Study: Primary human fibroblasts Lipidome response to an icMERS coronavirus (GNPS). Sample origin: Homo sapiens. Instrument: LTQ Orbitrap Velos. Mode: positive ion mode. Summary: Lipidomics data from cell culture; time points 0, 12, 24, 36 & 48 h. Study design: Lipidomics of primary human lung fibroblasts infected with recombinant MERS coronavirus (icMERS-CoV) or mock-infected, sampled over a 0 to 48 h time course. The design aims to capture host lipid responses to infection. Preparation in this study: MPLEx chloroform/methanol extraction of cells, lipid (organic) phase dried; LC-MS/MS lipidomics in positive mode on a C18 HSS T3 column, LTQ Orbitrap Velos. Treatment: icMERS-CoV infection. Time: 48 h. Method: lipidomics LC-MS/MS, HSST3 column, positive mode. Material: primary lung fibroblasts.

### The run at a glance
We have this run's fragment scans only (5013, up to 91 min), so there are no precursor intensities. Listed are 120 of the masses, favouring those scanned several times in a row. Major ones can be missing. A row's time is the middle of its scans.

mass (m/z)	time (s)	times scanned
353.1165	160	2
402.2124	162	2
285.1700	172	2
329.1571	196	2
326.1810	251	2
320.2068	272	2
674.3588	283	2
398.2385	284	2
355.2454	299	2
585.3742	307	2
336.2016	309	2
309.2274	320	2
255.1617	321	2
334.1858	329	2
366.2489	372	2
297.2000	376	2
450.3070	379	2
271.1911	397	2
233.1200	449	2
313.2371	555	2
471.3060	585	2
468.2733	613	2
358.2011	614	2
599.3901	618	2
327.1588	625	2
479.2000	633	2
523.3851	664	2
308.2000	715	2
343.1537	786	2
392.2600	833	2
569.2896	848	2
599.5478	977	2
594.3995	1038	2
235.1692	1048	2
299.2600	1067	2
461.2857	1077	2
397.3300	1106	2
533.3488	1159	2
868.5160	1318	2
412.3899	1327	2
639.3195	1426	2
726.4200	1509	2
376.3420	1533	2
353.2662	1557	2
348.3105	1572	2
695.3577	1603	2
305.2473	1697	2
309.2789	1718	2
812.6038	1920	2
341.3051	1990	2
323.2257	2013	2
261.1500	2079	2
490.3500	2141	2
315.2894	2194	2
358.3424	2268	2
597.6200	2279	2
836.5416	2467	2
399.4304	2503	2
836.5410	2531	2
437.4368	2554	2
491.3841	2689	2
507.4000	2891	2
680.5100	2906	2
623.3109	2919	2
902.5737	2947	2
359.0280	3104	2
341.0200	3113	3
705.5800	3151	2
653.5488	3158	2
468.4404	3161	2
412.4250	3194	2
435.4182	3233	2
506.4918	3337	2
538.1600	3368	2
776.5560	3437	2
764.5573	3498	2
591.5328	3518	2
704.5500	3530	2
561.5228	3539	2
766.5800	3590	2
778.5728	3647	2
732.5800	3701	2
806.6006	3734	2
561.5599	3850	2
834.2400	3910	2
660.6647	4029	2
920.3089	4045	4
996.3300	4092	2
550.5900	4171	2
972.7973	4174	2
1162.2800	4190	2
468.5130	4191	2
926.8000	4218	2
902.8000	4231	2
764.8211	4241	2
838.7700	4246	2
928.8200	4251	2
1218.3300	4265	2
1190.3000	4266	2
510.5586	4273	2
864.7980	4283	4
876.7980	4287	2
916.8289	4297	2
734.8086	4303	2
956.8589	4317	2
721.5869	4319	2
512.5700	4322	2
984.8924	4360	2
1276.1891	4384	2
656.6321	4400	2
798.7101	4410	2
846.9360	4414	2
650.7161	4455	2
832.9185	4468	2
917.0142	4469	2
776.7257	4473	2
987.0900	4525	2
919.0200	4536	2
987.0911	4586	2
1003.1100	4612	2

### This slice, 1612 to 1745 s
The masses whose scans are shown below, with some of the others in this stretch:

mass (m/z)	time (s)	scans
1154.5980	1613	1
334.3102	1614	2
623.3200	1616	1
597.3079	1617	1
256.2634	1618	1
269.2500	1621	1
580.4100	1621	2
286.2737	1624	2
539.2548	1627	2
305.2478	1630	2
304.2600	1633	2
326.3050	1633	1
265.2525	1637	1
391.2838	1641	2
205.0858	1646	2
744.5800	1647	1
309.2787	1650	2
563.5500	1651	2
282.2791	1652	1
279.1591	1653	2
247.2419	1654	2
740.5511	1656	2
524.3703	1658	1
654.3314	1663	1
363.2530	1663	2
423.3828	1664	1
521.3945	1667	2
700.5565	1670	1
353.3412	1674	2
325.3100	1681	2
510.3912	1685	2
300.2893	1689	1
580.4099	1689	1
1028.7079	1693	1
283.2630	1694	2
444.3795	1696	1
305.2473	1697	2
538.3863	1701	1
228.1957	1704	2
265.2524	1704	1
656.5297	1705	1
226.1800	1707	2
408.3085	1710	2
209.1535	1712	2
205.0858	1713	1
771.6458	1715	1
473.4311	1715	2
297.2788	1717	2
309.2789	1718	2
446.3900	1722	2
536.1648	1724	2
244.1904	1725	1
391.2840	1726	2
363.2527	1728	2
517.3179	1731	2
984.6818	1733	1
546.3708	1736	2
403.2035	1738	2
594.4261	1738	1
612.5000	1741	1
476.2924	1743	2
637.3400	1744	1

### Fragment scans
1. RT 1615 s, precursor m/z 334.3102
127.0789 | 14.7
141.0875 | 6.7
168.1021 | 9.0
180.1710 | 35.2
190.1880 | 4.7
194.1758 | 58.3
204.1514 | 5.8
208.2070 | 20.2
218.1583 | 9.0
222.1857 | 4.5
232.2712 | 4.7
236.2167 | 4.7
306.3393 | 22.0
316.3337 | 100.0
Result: The ion is C22H40NO+. This scan alone may not settle the call. Some main peaks are unassigned, so the spectrum may be mixed.

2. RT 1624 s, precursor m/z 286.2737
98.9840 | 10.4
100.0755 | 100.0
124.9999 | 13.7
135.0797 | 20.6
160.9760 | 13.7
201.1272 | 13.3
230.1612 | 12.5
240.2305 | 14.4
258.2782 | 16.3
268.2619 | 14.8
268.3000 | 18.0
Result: Neutral losses: H2O to 268.2619, CO to 258.2782, C2H6O to 240.2305. C17H36NO2+; most likely C17H35NO2 as [M+H]+. No structure assigned.

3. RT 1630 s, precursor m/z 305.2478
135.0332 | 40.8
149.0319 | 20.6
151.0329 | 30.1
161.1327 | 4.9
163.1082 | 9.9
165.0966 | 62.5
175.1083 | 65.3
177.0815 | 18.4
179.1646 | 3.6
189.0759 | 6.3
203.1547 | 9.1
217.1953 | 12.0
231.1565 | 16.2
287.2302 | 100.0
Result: Best ion formula, uncertain: C20H33O2+. This scan alone may not settle the call. Some main peaks are unassigned, so the spectrum may be mixed.

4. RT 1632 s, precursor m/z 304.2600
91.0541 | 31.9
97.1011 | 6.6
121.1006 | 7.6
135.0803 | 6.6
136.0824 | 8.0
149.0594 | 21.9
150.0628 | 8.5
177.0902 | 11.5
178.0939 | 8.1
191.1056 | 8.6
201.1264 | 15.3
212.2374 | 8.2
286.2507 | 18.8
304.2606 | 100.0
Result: Neutral losses: H2O to 286.2507. The ion is C18H35NNaO+. This ion alone may not settle the call.

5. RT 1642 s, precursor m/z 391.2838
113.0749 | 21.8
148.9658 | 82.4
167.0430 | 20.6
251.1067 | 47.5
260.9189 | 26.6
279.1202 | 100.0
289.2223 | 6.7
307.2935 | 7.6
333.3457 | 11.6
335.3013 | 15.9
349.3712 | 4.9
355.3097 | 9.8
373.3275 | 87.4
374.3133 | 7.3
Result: Best ion formula, uncertain: C24H39O4+. This scan alone may not settle the call. Some main peaks are unassigned, so the spectrum may be mixed.

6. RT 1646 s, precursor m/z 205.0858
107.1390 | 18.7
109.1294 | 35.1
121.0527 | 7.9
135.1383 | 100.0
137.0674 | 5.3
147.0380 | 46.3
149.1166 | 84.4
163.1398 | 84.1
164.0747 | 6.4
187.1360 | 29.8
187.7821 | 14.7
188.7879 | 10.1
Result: The ion is C12H13O3+. This scan alone may not settle the call. Some main peaks are unassigned, so the spectrum may be mixed.

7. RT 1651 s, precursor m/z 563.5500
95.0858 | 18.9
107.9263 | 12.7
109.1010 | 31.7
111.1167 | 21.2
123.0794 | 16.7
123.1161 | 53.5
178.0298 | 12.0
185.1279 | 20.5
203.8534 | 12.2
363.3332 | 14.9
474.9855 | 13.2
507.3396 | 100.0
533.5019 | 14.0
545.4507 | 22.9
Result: Best ion formula, uncertain: C36H71N2O2+. This scan alone may not settle the call.

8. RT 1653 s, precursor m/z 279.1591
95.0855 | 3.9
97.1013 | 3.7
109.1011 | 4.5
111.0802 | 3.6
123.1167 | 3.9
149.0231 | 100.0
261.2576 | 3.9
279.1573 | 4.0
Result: C16H23O4+; most likely C16H22O4 as [M+H]+. No structure assigned. Class: Benzene and substituted derivatives.

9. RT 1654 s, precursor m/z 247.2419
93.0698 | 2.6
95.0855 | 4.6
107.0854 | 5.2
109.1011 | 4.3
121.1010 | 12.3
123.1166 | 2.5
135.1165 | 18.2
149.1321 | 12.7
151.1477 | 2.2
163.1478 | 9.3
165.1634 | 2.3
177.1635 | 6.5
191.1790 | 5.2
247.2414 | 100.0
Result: The ion is C18H31+.

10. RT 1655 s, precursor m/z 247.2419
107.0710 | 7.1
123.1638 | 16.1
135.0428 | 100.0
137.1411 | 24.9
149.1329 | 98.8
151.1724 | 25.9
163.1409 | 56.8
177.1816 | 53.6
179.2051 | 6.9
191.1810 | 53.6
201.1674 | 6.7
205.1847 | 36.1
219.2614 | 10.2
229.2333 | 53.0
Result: The ion is C18H31+. This scan alone may not settle the call. Some main peaks are unassigned, so the spectrum may be mixed.

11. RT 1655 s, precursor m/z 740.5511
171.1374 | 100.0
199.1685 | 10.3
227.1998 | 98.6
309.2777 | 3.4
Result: [M+NH4]+ of C38H74O12; a weak lead is CCCCCCCCCCCC(=O)OCCOCCOCCOCCOCCOCCOCCOCCOCCOC(=O)CCCCCCC or something close to it. Class: Glycerolipids.

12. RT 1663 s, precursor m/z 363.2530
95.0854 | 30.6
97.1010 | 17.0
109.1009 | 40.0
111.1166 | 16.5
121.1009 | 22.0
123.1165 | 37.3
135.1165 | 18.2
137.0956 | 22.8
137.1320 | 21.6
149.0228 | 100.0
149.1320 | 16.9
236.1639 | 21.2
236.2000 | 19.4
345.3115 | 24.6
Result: C22H35O4+; most likely C22H34O4 as [M+H]+. No structure assigned.

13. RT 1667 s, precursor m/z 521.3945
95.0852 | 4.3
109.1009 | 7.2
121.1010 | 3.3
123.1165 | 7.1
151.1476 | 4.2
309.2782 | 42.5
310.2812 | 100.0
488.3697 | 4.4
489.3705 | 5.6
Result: By mass alone: 123.1165 C9H15+, 109.1009 C8H13+.

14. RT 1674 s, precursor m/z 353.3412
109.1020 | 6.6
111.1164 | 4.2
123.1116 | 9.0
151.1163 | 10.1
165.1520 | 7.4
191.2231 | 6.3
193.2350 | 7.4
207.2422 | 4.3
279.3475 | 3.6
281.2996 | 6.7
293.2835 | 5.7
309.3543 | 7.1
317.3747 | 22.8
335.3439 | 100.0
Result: The ion is C23H45O2+. This scan alone may not settle the call. Some main peaks are unassigned, so the spectrum may be mixed.

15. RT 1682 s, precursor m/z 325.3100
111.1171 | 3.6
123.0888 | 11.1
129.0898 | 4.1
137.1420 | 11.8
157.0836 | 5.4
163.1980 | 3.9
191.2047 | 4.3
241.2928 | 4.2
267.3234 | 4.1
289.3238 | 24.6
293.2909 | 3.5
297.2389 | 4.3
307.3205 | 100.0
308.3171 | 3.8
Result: The ion is C21H41O2+. This scan alone may not settle the call. Some main peaks are unassigned, so the spectrum may be mixed.

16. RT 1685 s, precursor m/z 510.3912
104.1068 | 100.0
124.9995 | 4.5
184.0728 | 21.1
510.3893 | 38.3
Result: Likely the lipid LPC O-18:0 (C26H56NO6P, [M+H]+).

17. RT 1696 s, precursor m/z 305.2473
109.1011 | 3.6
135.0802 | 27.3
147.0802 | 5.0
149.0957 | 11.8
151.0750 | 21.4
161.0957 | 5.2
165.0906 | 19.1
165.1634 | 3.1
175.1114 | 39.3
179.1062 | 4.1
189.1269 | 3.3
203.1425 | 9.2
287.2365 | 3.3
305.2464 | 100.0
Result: The ion is C20H33O2+.

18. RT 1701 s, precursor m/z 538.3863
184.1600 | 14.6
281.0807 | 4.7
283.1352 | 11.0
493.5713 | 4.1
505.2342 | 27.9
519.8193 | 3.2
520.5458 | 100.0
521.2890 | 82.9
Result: Best ion formula, uncertain: C27H57NO7P+. This scan alone may not settle the call. Some main peaks are unassigned, so the spectrum may be mixed.

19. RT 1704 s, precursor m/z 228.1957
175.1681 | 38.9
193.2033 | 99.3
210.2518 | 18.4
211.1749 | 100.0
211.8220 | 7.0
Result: The ion is C13H26NO2+. This scan alone may not settle the call. Some main peaks are unassigned, so the spectrum may be mixed.

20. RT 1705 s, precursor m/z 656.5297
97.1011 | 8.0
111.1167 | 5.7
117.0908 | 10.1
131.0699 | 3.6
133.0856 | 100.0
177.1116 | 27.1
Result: [M+NH4]+ of C34H70O10; a weak lead is CCCCCCCCCCCCCCCCOCCOCCOCCOCCOCCOCCOCCOCCOCCO or something close to it. Class: Organooxygen compounds.
Possible structures for C34H70O10 [M+NH4]+ (probability): 37% CCCCCCCCCCCCCCCCOCCOCCOCCOCCOCCOCCOCCOCCOCCO | 63% something else

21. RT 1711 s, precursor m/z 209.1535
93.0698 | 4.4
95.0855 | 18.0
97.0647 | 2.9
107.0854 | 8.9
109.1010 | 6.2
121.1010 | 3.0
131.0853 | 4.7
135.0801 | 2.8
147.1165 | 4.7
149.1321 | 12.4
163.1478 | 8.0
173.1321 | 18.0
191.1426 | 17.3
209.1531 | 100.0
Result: The ion is C13H21O2+.

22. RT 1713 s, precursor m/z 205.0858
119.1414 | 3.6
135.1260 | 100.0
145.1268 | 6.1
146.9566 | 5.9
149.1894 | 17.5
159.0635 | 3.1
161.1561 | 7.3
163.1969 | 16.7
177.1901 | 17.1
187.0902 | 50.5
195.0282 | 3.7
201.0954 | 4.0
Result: Best ion formula, uncertain: C12H13O3+. This scan alone may not settle the call. Some main peaks are unassigned, so the spectrum may be mixed.

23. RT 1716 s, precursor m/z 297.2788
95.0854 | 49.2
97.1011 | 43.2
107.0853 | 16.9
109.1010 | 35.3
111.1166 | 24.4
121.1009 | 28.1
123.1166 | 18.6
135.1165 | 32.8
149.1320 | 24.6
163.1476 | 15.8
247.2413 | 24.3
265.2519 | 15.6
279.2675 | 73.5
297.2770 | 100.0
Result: C19H37O2+; most likely C19H36O2 as [M+H]+. No structure assigned.

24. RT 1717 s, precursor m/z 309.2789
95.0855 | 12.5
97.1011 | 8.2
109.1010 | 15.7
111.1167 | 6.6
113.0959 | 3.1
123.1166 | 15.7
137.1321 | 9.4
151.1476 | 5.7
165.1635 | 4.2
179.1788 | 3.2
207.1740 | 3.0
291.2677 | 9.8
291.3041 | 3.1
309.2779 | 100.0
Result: The ion is C20H37O2+.

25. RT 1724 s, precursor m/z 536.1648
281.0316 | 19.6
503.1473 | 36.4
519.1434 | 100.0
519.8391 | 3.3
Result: Reads as siloxane background ion. This scan alone may not settle the call.

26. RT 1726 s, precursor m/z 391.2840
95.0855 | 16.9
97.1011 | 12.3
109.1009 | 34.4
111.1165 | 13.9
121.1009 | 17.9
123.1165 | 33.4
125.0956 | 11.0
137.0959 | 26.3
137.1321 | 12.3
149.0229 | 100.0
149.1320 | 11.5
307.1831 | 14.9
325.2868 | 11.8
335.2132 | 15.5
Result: Best ion formula, uncertain: C24H39O4+.

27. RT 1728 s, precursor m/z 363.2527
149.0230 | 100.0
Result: C22H35O4+; most likely C22H34O4 as [M+H]+. No structure assigned. Class: Benzene and substituted derivatives.
Possible structures for C22H34O4 [M+H]+ (probability): 9% Diheptyl phthalate, CCCCCCCOC(=O)c1ccccc1C(=O)OCCCCCCC | 5% 2-tetradecoxycarbonylbenzoic acid, CCCCCCCCCCCCCCOC(=O)c1ccccc1C(=O)O | 4% Diisoheptyl phthalate, CC(C)CCCCOC(=O)c1ccccc1C(=O)OCCCCC(C)C | 82% something else

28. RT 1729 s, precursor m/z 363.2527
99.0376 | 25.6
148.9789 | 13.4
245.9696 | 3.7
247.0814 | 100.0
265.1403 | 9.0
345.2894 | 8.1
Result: The ion is C22H35O4+. This scan alone may not settle the call. Some main peaks are unassigned, so the spectrum may be mixed.

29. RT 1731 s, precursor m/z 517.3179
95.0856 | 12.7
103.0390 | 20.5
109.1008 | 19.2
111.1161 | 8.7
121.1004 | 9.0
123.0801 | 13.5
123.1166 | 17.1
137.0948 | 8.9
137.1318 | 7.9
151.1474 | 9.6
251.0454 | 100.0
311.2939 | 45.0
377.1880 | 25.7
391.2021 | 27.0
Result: By mass alone: 123.1166 C9H15+, 111.1161 C8H15+, 109.1008 C8H13+, 103.0390 C4H7O3+, 95.0856 C7H11+.

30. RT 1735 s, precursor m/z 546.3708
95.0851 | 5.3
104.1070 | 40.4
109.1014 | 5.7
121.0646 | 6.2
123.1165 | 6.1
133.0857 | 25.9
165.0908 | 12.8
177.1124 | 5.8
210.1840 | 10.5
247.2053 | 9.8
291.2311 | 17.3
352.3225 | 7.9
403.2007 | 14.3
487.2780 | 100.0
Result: By mass alone: 123.1165 C9H15+, 109.1014 C8H13+, 104.1070 C5H14NO+, 95.0851 C7H11+. Often a marker: 104.1070 (choline); isomers are possible.

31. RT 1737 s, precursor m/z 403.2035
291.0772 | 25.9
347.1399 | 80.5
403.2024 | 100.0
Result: Neutral losses: C4H8 to 347.1399. Best ion formula, uncertain: C23H32O4P+.
Possible structures for C23H31O4P [M+H]+ (probability): 16% Cc1cc2c(c(C(C)(C)C)c1)OP(=O)(O)Oc1c(cc(C)cc1C(C)(C)C)C2 | 84% something else

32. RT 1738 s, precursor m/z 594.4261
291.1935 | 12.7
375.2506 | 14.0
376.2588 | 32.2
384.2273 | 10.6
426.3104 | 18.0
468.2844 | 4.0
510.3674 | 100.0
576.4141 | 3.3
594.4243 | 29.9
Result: Candidate ion formulas, none certain: C34H61NO5P+ 0.45.

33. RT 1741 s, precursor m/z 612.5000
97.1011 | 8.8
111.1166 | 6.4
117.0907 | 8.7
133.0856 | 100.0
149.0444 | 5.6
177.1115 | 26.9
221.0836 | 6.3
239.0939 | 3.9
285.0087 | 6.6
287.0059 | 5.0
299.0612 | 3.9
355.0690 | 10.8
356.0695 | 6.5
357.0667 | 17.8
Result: Best ion formula, uncertain: C32H70NO9+. The call may need more than this one scan.
Possible structures for C32H66O9 [M+NH4]+ (probability): 26% CCCCCCCCCCCCCCCCOCCOCCOCCOCCOCCOCCOCCOCCO | 74% something else

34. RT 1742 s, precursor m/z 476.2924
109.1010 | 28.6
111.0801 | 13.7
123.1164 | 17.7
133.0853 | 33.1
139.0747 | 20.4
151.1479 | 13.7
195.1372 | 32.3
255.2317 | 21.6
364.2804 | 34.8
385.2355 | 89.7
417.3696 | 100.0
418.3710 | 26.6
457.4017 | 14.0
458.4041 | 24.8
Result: By mass alone: 151.1479 C11H19+, 123.1164 C9H15+, 109.1010 C8H13+.

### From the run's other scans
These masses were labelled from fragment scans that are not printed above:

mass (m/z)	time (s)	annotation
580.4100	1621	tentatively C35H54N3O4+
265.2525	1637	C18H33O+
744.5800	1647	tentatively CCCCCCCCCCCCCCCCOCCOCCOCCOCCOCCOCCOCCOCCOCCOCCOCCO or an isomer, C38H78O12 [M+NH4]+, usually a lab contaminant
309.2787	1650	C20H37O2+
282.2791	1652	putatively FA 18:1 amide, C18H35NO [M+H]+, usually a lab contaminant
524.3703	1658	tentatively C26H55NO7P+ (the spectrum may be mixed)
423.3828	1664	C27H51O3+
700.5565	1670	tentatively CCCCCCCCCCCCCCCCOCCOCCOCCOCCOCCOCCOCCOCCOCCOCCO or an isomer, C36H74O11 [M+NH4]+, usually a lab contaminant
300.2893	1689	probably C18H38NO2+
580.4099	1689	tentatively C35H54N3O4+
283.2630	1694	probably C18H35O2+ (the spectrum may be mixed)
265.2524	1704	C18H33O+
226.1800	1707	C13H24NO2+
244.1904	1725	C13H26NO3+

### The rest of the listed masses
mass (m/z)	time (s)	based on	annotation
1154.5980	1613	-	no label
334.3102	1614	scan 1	probably C22H40NO+ (the spectrum may be mixed)
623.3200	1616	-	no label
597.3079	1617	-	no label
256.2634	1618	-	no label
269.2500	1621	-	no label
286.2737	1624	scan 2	probably C17H35NO2 [M+H]+
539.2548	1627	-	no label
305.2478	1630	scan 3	tentatively C20H33O2+ (the spectrum may be mixed)
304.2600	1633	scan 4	probably C18H35NNaO+
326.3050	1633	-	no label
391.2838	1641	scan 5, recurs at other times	tentatively C24H39O4+ (the spectrum may be mixed) (perhaps background, or a peak's tail)
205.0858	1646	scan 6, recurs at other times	probably C12H13O3+ (the spectrum may be mixed) (perhaps background, or a peak's tail)
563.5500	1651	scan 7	tentatively C36H71N2O2+
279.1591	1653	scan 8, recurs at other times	probably C16H22O4 [M+H]+ (perhaps background, or a peak's tail)
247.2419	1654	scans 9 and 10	C18H31+
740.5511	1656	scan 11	tentatively CCCCCCCCCCCC(=O)OCCOCCOCCOCCOCCOCCOCCOCCOCCOC(=O)CCCCCCC or an isomer, C38H74O12 [M+NH4]+, usually a lab contaminant
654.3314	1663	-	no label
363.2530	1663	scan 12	probably C22H34O4 [M+H]+
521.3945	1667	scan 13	no label
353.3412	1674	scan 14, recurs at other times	probably C23H45O2+ (the spectrum may be mixed) (perhaps background, or a peak's tail)
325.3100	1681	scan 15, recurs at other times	probably C21H41O2+ (the spectrum may be mixed) (perhaps background, or a peak's tail)
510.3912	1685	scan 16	likely LPC O-18:0, C26H56NO6P [M+H]+
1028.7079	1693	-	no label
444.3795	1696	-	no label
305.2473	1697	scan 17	C20H33O2+
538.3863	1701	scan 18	tentatively C27H57NO7P+ (the spectrum may be mixed)
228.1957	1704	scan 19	probably C13H26NO2+ (the spectrum may be mixed)
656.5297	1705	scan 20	tentatively CCCCCCCCCCCCCCCCOCCOCCOCCOCCOCCOCCOCCOCCOCCO or an isomer, C34H70O10 [M+NH4]+, usually a lab contaminant
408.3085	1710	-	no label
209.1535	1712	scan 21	C13H21O2+
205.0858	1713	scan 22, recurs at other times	tentatively C12H13O3+ (the spectrum may be mixed) (perhaps background, or a peak's tail)
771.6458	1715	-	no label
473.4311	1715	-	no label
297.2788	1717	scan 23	probably C19H36O2 [M+H]+
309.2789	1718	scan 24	C20H37O2+
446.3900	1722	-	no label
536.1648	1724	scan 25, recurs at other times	probably a siloxane background ion (perhaps background, or a peak's tail)
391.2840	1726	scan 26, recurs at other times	tentatively C24H39O4+ (perhaps background, or a peak's tail)
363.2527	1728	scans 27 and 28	probably C22H34O4 [M+H]+
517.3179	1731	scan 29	no label
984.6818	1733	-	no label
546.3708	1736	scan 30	no label
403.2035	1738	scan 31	tentatively C23H32O4P+
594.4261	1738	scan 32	no label
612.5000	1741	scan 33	tentatively C32H70NO9+
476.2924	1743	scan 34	no label
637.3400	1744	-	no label